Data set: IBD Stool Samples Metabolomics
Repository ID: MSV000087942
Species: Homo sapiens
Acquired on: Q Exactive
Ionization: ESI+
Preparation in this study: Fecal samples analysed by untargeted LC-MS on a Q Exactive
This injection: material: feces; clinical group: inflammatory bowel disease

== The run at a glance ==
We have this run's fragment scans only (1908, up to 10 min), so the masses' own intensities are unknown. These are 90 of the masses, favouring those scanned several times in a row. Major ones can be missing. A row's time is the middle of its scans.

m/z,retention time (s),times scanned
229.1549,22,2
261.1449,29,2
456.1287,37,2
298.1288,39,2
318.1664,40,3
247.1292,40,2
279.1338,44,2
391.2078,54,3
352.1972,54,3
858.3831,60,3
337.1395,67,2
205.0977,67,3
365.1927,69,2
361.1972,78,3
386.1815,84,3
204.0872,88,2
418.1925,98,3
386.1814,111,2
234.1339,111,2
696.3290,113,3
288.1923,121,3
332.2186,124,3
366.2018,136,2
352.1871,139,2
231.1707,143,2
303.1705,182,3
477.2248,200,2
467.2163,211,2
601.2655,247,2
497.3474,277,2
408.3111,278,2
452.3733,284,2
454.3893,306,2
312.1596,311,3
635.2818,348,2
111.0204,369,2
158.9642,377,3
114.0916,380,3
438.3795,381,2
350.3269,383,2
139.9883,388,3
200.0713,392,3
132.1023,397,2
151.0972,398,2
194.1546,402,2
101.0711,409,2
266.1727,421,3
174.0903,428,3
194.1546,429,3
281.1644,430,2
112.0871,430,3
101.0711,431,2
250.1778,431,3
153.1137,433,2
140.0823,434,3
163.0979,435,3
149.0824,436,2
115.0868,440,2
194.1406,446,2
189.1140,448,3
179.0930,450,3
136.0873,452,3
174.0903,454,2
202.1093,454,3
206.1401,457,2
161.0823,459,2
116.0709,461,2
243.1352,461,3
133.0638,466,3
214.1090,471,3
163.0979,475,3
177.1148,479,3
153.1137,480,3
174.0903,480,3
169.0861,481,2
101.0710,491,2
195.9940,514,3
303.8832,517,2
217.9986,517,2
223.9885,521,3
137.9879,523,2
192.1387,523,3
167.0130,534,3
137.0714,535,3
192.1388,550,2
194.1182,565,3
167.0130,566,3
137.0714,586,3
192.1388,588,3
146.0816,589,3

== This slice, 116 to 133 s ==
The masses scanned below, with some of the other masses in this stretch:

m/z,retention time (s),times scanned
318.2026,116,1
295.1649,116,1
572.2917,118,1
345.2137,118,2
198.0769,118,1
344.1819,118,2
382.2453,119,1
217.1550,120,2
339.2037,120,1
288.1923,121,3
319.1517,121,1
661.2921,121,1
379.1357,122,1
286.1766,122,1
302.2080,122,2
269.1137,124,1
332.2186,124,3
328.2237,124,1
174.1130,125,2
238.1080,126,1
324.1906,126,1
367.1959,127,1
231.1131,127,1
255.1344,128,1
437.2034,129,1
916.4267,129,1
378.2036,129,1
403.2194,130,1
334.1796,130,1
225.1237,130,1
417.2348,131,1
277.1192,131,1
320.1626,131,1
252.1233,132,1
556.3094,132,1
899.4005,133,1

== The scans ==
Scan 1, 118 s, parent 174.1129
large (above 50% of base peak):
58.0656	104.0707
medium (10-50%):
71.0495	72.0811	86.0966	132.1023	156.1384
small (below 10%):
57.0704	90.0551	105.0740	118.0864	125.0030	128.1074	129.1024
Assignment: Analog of C4:0 N-Acyl Leucine (CCCC(=O)NC(CC(C)C)C(=O)O); mass difference -28.0313, -C2H4. Formula C8H15NO3, [M+H]+. The scaffold is a hypothesis.
Peaks:
  132.1023: C6H14NO2+ loss of C2H2O
  128.1074: C7H14NO+ loss of CH2O2
  104.0707: C4H10NO2+ loss of C4H6O
  86.0966: C5H12N+ loss of C3H4O3
  72.0811: C4H10N+
  71.0495: C4H7O+
  58.0656: C3H8N+

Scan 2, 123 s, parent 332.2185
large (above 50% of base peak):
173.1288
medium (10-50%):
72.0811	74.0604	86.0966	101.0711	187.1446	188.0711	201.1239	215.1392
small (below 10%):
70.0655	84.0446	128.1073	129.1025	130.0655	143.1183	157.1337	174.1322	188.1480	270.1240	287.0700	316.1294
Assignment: Likely formula C15H29N3O5 ([M+H]+, ion C15H30N3O5+). (p = 0.96).
Possible structures for C15H29N3O5 [M+H]+ (probability):
  Thr-Val-Leu, CC(C)CC(NC(=O)C(NC(=O)C(N)C(C)O)C(C)C)C(=O)O, p=0.20
  Thr-Val-Ile, CCC(C)C(NC(=O)C(NC(=O)C(N)C(C)O)C(C)C)C(=O)O, p=0.14
  not listed, p=0.66
Peaks:
  215.1392: C10H19N2O3+
  201.1239: C9H17N2O3+
  187.1446: C9H19N2O2+
  173.1288: C8H17N2O2+
  157.1337: C8H17N2O+
  143.1183: C7H15N2O+
  130.0655: C9H8N+
  129.1025: C6H13N2O+
  128.1073: C7H14NO+
  101.0711: C4H9N2O+
  86.0966: C5H12N+
  84.0446: C4H6NO+
  74.0604: C3H8NO+
  72.0811: C4H10N+
  70.0655: C4H8N+

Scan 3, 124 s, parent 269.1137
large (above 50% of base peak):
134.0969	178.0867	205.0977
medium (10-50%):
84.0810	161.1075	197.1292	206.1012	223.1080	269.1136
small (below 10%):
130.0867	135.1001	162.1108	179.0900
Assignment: Ion formula C12H17N2O5+; adduct and structure open. (p = 1.00). Class: Carboxylic acids and derivatives.
Peaks:
  269.1136: C12H17N2O5+ (precursor)
  223.1080: C11H15N2O3+ loss of CH2O2
  205.0977: C11H13N2O2+ loss of CH2O2 + H2O
  197.1292: C10H17N2O2+ loss of C2O3
  178.0867: C10H12NO2+ loss of C2H5NO3
  161.1075: C10H13N2+
  134.0969: C9H12N+
  130.0867: C6H12NO2+
  84.0810: C5H10N+

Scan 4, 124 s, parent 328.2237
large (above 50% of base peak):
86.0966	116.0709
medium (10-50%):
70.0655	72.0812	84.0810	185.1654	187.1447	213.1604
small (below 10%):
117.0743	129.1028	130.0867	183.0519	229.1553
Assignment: Likely formula C16H29N3O4 ([M+H]+, ion C16H30N3O4+). (p = 0.96). Class: Carboxylic acids and derivatives.
Possible structures for C16H29N3O4 [M+H]+ (probability):
  Ile-Val-Pro, CCC(C)C(N)C(=O)NC(C(=O)N1CCCC1C(=O)O)C(C)C, p=0.10
  Val-Ile-Pro, CCC(C)C(NC(=O)C(N)C(C)C)C(=O)N1CCCC1C(=O)O, p=0.08
  Leu-Val-Pro, CC(C)CC(N)C(=O)NC(C(=O)N1CCCC1C(=O)O)C(C)C, p=0.06
  Val-Leu-Pro, CC(C)CC(NC(=O)C(N)C(C)C)C(=O)N1CCCC1C(=O)O, p=0.04
  not listed, p=0.72
Peaks:
  229.1553: C11H21N2O3+ loss of C5H9NO
  213.1604: C11H21N2O2+
  187.1447: C9H19N2O2+
  185.1654: C10H21N2O+
  130.0867: C6H12NO2+
  129.1028: C6H13N2O+
  116.0709: C5H10NO2+
  86.0966: C5H12N+
  84.0810: C5H10N+
  72.0812: C4H10N+
  70.0655: C4H8N+

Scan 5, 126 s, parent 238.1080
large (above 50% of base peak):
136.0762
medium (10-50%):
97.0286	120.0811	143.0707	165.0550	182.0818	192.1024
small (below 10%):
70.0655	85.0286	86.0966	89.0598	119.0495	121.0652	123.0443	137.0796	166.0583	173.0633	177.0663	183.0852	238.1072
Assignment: C12H15NO4, [M+H]+: CCC(=O)NC(Cc1ccc(O)cc1)C(=O)O or an isomer (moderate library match).
Peaks:
  238.1072: C12H16NO4+ (precursor)
  192.1024: C11H14NO2+ loss of CH2O2
  182.0818: C9H12NO3+ loss of C3H4O
  165.0550: C9H9O3+ loss of C3H7NO
  136.0762: C8H10NO+
  123.0443: C7H7O2+
  121.0652: C8H9O+
  119.0495: C8H7O+
  89.0598: C4H9O2+
  86.0966: C5H12N+

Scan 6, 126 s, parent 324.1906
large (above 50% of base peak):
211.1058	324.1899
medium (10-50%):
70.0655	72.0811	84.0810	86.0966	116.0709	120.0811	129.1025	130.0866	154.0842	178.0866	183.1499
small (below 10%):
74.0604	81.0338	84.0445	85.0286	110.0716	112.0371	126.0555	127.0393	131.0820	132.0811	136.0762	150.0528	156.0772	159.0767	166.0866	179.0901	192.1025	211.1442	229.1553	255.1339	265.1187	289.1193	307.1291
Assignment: Likely formula C14H27N3O4 ([M+Na]+, ion C14H27N3NaO4+). This scan alone may not settle the call. (p = 0.82).
Possible structures for C14H27N3O4 [M+Na]+ (probability):
  Leu-Ala-Val, CC(C)CC(N)C(=O)NC(C)C(=O)NC(C(=O)O)C(C)C, p=0.07
  Ile-Ala-Val, CCC(C)C(N)C(=O)NC(C)C(=O)NC(C(=O)O)C(C)C, p=0.06
  Ala-Leu-Val, CC(C)CC(NC(=O)C(C)N)C(=O)NC(C(=O)O)C(C)C, p=0.05
  Ala-Ile-Val, CCC(C)C(NC(=O)C(C)N)C(=O)NC(C(=O)O)C(C)C, p=0.04
  not listed, p=0.78
Peaks:
  324.1899: C14H27N3NaO4+ (precursor)
  255.1339: C12H19N2O4+
  229.1553: C11H21N2O3+ loss of C3H6NNaO
  211.1442: C11H19N2O2+
  211.1058: C8H16N2NaO3+
  192.1025: C11H14NO2+
  183.1499: C10H19N2O+
  178.0866: C10H12NO2+
  166.0866: C9H12NO2+
  159.0767: C6H11N2O3+
  156.0772: C6H10N3O2+
  154.0842: C6H13NNaO2+
  150.0528: C6H9NNaO2+
  136.0762: C8H10NO+
  132.0811: C9H10N+
  131.0820: C5H11N2O2+
  130.0866: C6H12NO2+
  129.1025: C6H13N2O+
  127.0393: C6H7O3+
  126.0555: C6H8NO2+
  120.0811: C8H10N+
  116.0709: C5H10NO2+
  112.0371: C3H7NNaO2+
  110.0716: C5H8N3+
  86.0966: C5H12N+
  85.0286: C4H5O2+
  84.0810: C5H10N+
  84.0445: C4H6NO+
  81.0338: C5H5O+
  74.0604: C3H8NO+
  72.0811: C4H10N+
  70.0655: C4H8N+

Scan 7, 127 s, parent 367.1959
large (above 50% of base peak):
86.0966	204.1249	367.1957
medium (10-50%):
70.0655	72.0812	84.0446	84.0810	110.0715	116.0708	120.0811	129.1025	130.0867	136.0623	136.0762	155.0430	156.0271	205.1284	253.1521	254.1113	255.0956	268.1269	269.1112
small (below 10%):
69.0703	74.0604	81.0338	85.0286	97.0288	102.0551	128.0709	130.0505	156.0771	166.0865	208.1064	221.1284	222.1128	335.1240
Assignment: Tentative composition C15H28N4NaO5+. (p = 0.74).
Peaks:
  367.1957: C15H28N4NaO5+ (precursor)
  269.1112: C10H18N2NaO5+ loss of C5H10N2
  268.1269: C10H19N3NaO4+ loss of C5H9NO
  255.0956: C9H16N2NaO5+
  254.1113: C9H17N3NaO4+
  222.1128: C12H16NO3+
  221.1284: C12H17N2O2+
  208.1064: C8H15N3NaO2+
  166.0865: C9H12NO2+
  156.0771: C6H10N3O2+
  156.0271: C4H7NNaO4+
  155.0430: C4H8N2NaO3+
  136.0762: C8H10NO+
  130.0867: C6H12NO2+
  130.0505: C5H8NO3+
  129.1025: C6H13N2O+
  128.0709: C6H10NO2+
  120.0811: C8H10N+
  116.0708: C5H10NO2+
  110.0715: C5H8N3+
  102.0551: C4H8NO2+
  97.0288: C5H5O2+
  86.0966: C5H12N+
  85.0286: C4H5O2+
  84.0810: C5H10N+
  84.0446: C4H6NO+
  81.0338: C5H5O+
  74.0604: C3H8NO+
  72.0812: C4H10N+
  70.0655: C4H8N+
  69.0703: C5H9+

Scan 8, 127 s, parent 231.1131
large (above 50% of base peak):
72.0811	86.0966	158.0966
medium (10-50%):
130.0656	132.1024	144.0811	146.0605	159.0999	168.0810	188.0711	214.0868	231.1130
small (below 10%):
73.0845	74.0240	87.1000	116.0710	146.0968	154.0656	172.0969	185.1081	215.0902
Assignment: Ion formula C13H15N2O2+; adduct and structure open. (p = 0.97).
Peaks:
  231.1130: C13H15N2O2+ (precursor)
  214.0868: C13H12NO2+ loss of NH3
  188.0711: C11H10NO2+ loss of C2H5N
  185.1081: C12H13N2+ loss of CH2O2
  168.0810: C12H10N+ loss of CH5NO2
  158.0966: C11H12N+ loss of C2H3NO2
  154.0656: C11H8N+ loss of C2H7NO2
  146.0968: C10H12N+ loss of C3H3NO2
  146.0605: C9H8NO+ loss of C4H7NO
  144.0811: C10H10N+ loss of C3H5NO2
  130.0656: C9H8N+
  116.0710: C5H10NO2+
  74.0240: C2H4NO2+
  72.0811: C4H10N+

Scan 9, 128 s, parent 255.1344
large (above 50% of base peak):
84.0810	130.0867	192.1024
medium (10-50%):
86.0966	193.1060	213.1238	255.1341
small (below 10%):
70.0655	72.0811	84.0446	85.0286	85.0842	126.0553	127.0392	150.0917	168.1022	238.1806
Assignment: Appears at about the same time as scan 5, and the two masses fit one molecule, C12H15NO4, as [M+H]+ there and [M+NH4]+ here. The ion is then C12H19N2O4+.
Possible structures for C12H18N2O4 [M+H]+ (probability):
  Pyridosine, Cc1cc(=O)c(O)cn1CCCCC(N)C(=O)O, p=0.27
  6-(2-acetyl-3-hydroxypyrrol-1-yl)-2-aminohexanoic acid, CC(=O)c1c(O)ccn1CCCCC(N)C(=O)O, p=0.03
  not listed, p=0.70
Peaks:
  255.1341: C12H19N2O4+ (precursor)
  213.1238: C10H17N2O3+ loss of C2H2O
  192.1024: C11H14NO2+ loss of CH5NO2
  168.1022: C9H14NO2+ loss of C3H5NO2
  150.0917: C9H12NO+
  130.0867: C6H12NO2+
  127.0392: C6H7O3+
  126.0553: C6H8NO2+
  86.0966: C5H12N+
  85.0286: C4H5O2+
  84.0810: C5H10N+
  84.0446: C4H6NO+
  72.0811: C4H10N+
  70.0655: C4H8N+

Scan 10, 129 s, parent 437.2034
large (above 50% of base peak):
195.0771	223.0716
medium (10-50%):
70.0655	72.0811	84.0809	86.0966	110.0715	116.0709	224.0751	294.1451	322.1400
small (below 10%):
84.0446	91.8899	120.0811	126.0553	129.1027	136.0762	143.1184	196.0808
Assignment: Tentative composition C20H29N4O7+. (p = 0.58).
Peaks:
  322.1400: C15H20N3O5+
  294.1451: C14H20N3O4+
  223.0716: C10H11N2O4+
  195.0771: C9H11N2O3+
  143.1184: C7H15N2O+
  136.0762: C8H10NO+
  129.1027: C6H13N2O+
  126.0553: C6H8NO2+
  120.0811: C8H10N+
  116.0709: C5H10NO2+
  110.0715: C5H8N3+
  86.0966: C5H12N+
  84.0809: C5H10N+
  84.0446: C4H6NO+
  72.0811: C4H10N+
  70.0655: C4H8N+

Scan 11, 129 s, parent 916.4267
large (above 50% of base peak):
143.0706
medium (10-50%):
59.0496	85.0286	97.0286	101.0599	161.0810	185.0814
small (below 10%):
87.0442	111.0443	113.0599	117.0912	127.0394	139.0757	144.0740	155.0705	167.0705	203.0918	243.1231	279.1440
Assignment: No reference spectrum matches. Formula: undetermined. Low-mass fragments fit 161.0810 C7H13O4+, 155.0705 C8H11O3+, 143.0706 C7H11O3+, 117.0912 C6H13O2+, 113.0599 C6H9O2+, 101.0599 C5H9O2+, 97.0286 C5H5O2+, 87.0442 C4H7O2+, 85.0286 C4H5O2+, 59.0496 C3H7O+.

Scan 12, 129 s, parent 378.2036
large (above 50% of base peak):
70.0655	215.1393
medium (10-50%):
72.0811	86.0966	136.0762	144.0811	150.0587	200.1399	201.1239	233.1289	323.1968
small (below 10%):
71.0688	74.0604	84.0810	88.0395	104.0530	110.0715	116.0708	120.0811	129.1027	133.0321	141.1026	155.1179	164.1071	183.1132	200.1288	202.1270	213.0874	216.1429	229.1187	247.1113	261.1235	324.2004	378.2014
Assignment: [M+H]+ of C19H27N3O5; a weak lead is Tyr-Pro-Val, CC(C)C(NC(=O)C1CCCN1C(=O)C(N)Cc1ccc(O)cc1)C(=O)O or something close to it. (p = 0.63).
Peaks:
  378.2014: C19H28N3O5+ (precursor)
  323.1968: C17H27N2O4+ loss of C2HNO
  261.1235: C14H17N2O3+
  233.1289: C13H17N2O2+
  229.1187: C10H17N2O4+
  215.1393: C10H19N2O3+
  213.0874: C9H13N2O4+
  201.1239: C9H17N2O3+
  200.1399: C9H18N3O2+
  200.1288: C10H18NO3+
  183.1132: C9H15N2O2+
  164.1071: C10H14NO+
  155.1179: C8H15N2O+
  144.0811: C10H10N+
  141.1026: C7H13N2O+
  136.0762: C8H10NO+
  129.1027: C6H13N2O+
  120.0811: C8H10N+
  116.0708: C5H10NO2+
  110.0715: C5H8N3+
  88.0395: C3H6NO2+
  86.0966: C5H12N+
  84.0810: C5H10N+
  74.0604: C3H8NO+
  72.0811: C4H10N+
  70.0655: C4H8N+

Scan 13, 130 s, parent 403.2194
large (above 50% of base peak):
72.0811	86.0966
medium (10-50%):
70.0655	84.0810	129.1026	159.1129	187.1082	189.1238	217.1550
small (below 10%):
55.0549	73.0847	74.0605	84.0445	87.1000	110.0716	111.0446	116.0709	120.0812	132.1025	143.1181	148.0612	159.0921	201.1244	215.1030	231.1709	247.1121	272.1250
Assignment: Likely formula C17H30N4O7 ([M+H]+, ion C17H31N4O7+). (p = 0.94).
Peaks:
  272.1250: C11H18N3O5+
  231.1709: C11H23N2O3+
  217.1550: C10H21N2O3+
  215.1030: C9H15N2O4+
  201.1244: C9H17N2O3+
  189.1238: C8H17N2O3+
  187.1082: C8H15N2O3+
  159.1129: C7H15N2O2+
  159.0921: C10H11N2+
  148.0612: C5H10NO4+
  143.1181: C7H15N2O+
  132.1025: C6H14NO2+
  129.1026: C6H13N2O+
  120.0812: C8H10N+
  116.0709: C5H10NO2+
  111.0446: C6H7O2+
  110.0716: C5H8N3+
  86.0966: C5H12N+
  84.0810: C5H10N+
  84.0445: C4H6NO+
  74.0605: C3H8NO+
  72.0811: C4H10N+
  70.0655: C4H8N+
  55.0549: C4H7+

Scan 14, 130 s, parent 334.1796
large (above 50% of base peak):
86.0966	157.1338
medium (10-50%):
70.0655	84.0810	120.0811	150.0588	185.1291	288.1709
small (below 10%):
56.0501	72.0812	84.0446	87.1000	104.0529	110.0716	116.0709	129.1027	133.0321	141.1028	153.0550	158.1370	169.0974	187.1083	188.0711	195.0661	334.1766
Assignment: Likely formula C14H27N3O4S ([M+H]+, ion C14H28N3O4S+). (p = 0.98).
Peaks:
  334.1766: C14H28N3O4S+ (precursor)
  187.1083: C8H15N2O3+
  185.1291: C9H17N2O2+
  169.0974: C8H13N2O2+
  157.1338: C8H17N2O+
  153.0550: C8H9O3+
  150.0588: C5H12NO2S+
  141.1028: C7H13N2O+
  133.0321: C5H9O2S+
  129.1027: C6H13N2O+
  120.0811: C8H10N+
  116.0709: C5H10NO2+
  110.0716: C5H8N3+
  104.0529: C4H10NS+
  86.0966: C5H12N+
  84.0810: C5H10N+
  84.0446: C4H6NO+
  72.0812: C4H10N+
  70.0655: C4H8N+
  56.0501: C3H6N+

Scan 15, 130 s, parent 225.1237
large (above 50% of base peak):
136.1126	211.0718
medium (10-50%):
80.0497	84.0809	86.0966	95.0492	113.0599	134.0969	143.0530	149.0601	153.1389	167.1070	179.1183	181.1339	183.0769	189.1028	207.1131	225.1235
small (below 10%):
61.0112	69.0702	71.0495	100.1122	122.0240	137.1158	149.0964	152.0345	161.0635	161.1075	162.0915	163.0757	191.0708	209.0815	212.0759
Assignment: Likely formula C11H16N2O3 ([M+H]+, ion C11H17N2O3+). (p = 0.87).
Possible structures for C11H16N2O3 [M+H]+ (probability):
  NCCCCCn1c(C=O)ccc1C(=O)O (in silico), p=0.11
  not listed, p=0.89
Peaks:
  225.1235: C11H17N2O3+ (precursor)
  207.1131: C11H15N2O2+ loss of H2O
  189.1028: C11H13N2O+ loss of 2 H2O
  183.0769: C8H11N2O3+ loss of C3H6
  181.1339: C10H17N2O+ loss of CO2
  179.1183: C10H15N2O+ loss of CH2O2
  167.1070: C10H15O2+ loss of CH2N2O
  163.0757: C10H11O2+ loss of CH6N2O
  162.0915: C10H12NO+ loss of CH5NO2
  161.1075: C10H13N2+ loss of CH2O2 + H2O
  153.1389: C9H17N2+ loss of C2O3
  152.0345: C7H6NO3+ loss of C4H11N
  149.0964: C10H13O+ loss of CH4N2O2
  149.0601: C9H9O2+ loss of C2H8N2O
  136.1126: C9H14N+ loss of C2H3NO3
  134.0969: C9H12N+ loss of C2H5NO3
  122.0240: C6H4NO2+
  113.0599: C6H9O2+
  100.1122: C6H14N+
  95.0492: C6H7O+
  86.0966: C5H12N+
  84.0809: C5H10N+
  80.0497: C5H6N+
  71.0495: C4H7O+
  69.0702: C5H9+

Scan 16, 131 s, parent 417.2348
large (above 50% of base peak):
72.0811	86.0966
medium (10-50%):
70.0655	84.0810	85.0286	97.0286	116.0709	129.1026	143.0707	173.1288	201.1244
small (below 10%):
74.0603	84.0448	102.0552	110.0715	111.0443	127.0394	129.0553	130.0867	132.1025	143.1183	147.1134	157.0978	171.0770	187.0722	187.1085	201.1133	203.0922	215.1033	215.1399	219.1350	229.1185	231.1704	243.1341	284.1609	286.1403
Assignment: Tentative composition C18H33N4O7+. (p = 0.63).
Peaks:
  286.1403: C12H20N3O5+
  284.1609: C13H22N3O4+
  243.1341: C11H19N2O4+
  231.1704: C11H23N2O3+
  229.1185: C10H17N2O4+
  219.1350: C9H19N2O4+
  215.1399: C10H19N2O3+
  215.1033: C9H15N2O4+
  201.1244: C9H17N2O3+
  187.1085: C8H15N2O3+
  187.0722: C7H11N2O4+
  173.1288: C8H17N2O2+
  171.0770: C7H11N2O3+
  157.0978: C7H13N2O2+
  147.1134: C6H15N2O2+
  143.1183: C7H15N2O+
  143.0707: C7H11O3+
  132.1025: C6H14NO2+
  130.0867: C6H12NO2+
  129.1026: C6H13N2O+
  129.0553: C6H9O3+
  127.0394: C6H7O3+
  116.0709: C5H10NO2+
  111.0443: C6H7O2+
  110.0715: C5H8N3+
  102.0552: C4H8NO2+
  97.0286: C5H5O2+
  86.0966: C5H12N+
  85.0286: C4H5O2+
  84.0810: C5H10N+
  84.0448: C4H6NO+
  74.0603: C3H8NO+
  72.0811: C4H10N+
  70.0655: C4H8N+

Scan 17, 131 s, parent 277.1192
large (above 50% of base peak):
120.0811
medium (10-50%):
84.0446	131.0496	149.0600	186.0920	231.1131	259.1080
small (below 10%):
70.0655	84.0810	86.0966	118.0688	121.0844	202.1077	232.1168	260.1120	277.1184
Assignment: [M+H]+ of C14H16N2O4; a weak lead is 3-(5-benzyl-3,6-dioxopiperazin-2-yl)propanoic acid, O=C(O)CCC1NC(=O)C(Cc2ccccc2)NC1=O or something close to it. (p = 0.64). Class: Carboxylic acids and derivatives.
Peaks:
  277.1184: C14H17N2O4+ (precursor)
  259.1080: C14H15N2O3+ loss of H2O
  231.1131: C13H15N2O2+ loss of CH2O2
  186.0920: C12H12NO+ loss of C2H5NO3
  149.0600: C9H9O2+
  131.0496: C9H7O+
  120.0811: C8H10N+
  86.0966: C5H12N+
  84.0810: C5H10N+
  84.0446: C4H6NO+
  70.0655: C4H8N+

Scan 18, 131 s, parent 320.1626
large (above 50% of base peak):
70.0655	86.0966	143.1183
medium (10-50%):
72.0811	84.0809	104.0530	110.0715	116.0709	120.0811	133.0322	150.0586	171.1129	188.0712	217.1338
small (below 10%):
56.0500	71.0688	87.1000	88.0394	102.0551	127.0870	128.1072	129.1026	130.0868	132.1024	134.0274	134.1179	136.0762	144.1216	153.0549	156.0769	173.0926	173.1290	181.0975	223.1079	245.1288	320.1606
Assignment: Tentative composition C16H22N3O4+. (p = 0.72).
Possible structures for C16H21N3O4 [M+H]+ (probability):
  Pro-Gly-Phe, O=C(CNC(=O)C1CCCN1)NC(Cc1ccccc1)C(=O)O, p=0.13
  Phe-Pro-Gly, NC(Cc1ccccc1)C(=O)N1CCCC1C(=O)NCC(=O)O, p=0.08
  Gly-Pro-Phe, NCC(=O)N1CCCC1C(=O)NC(Cc1ccccc1)C(=O)O, p=0.06
  not listed, p=0.73
Peaks:
  320.1606: C16H22N3O4+ (precursor)
  245.1288: C14H17N2O2+ loss of C2H5NO2
  223.1079: C11H15N2O3+ loss of C5H7NO
  217.1338: C13H17N2O+
  188.0712: C11H10NO2+
  181.0975: C9H13N2O2+
  173.1290: C8H17N2O2+
  173.0926: C7H13N2O3+
  171.1129: C8H15N2O2+
  156.0769: C6H10N3O2+
  153.0549: C8H9O3+
  143.1183: C7H15N2O+
  136.0762: C8H10NO+
  134.1179: C6H16NO2+
  132.1024: C6H14NO2+
  130.0868: C6H12NO2+
  129.1026: C6H13N2O+
  128.1072: C7H14NO+
  127.0870: C6H11N2O+
  120.0811: C8H10N+
  116.0709: C5H10NO2+
  110.0715: C5H8N3+
  102.0551: C4H8NO2+
  88.0394: C3H6NO2+
  86.0966: C5H12N+
  84.0809: C5H10N+
  72.0811: C4H10N+
  70.0655: C4H8N+
  56.0500: C3H6N+

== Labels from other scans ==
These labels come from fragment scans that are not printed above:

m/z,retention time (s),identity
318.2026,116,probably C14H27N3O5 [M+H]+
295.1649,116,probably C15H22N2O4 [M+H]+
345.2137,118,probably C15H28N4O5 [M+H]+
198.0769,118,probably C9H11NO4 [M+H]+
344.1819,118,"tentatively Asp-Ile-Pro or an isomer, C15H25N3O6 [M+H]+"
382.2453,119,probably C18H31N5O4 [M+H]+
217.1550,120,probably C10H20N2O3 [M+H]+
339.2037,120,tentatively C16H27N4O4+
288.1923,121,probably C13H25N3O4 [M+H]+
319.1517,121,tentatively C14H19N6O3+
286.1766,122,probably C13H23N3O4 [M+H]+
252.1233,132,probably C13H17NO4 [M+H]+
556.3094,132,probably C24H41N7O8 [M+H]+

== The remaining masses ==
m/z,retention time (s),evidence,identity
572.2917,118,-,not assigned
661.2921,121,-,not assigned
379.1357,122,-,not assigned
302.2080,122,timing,probably [M+H]+ of the molecule that gives 324.1906 (C14H27N3O4)
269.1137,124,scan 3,C12H17N2O5+
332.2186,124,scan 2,probably C15H29N3O5 [M+H]+
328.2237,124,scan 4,probably C16H29N3O4 [M+H]+
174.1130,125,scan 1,probably C8H15NO3 [M+H]+
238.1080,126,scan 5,"tentatively CCC(=O)NC(Cc1ccc(O)cc1)C(=O)O or an isomer, C12H15NO4 [M+H]+"
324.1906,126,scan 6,probably C14H27N3O4 [M+Na]+
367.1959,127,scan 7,tentatively C15H28N4NaO5+
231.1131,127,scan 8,C13H15N2O2+
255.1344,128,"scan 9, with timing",probably [M+NH4]+ of the molecule that gives 238.1080 (tentatively CCC(=O)NC(Cc1ccc(O)cc1)C(=O)O or an isomer)
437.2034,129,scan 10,tentatively C20H29N4O7+
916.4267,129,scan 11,not assigned
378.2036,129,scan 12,"tentatively Tyr-Pro-Val or an isomer, C19H27N3O5 [M+H]+"
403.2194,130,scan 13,probably C17H30N4O7 [M+H]+
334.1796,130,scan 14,probably C14H27N3O4S [M+H]+
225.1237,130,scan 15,probably C11H16N2O3 [M+H]+
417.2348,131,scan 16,tentatively C18H33N4O7+
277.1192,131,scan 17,"tentatively 3-(5-benzyl-3,6-dioxopiperazin-2-yl)propanoic acid or an isomer, C14H16N2O4 [M+H]+"
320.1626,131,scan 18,tentatively C16H22N3O4+
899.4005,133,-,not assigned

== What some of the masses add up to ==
- At 126 s, 2 masses probably come from one molecule, tentatively CCC(=O)NC(Cc1ccc(O)cc1)C(=O)O or an isomer (C12H15NO4): 238.1080 [M+H]+ and 255.1344 [M+NH4]+.
- At 126 s, 2 masses probably come from one molecule, C14H27N3O4: 324.1906 [M+Na]+ and 302.2080 [M+H]+.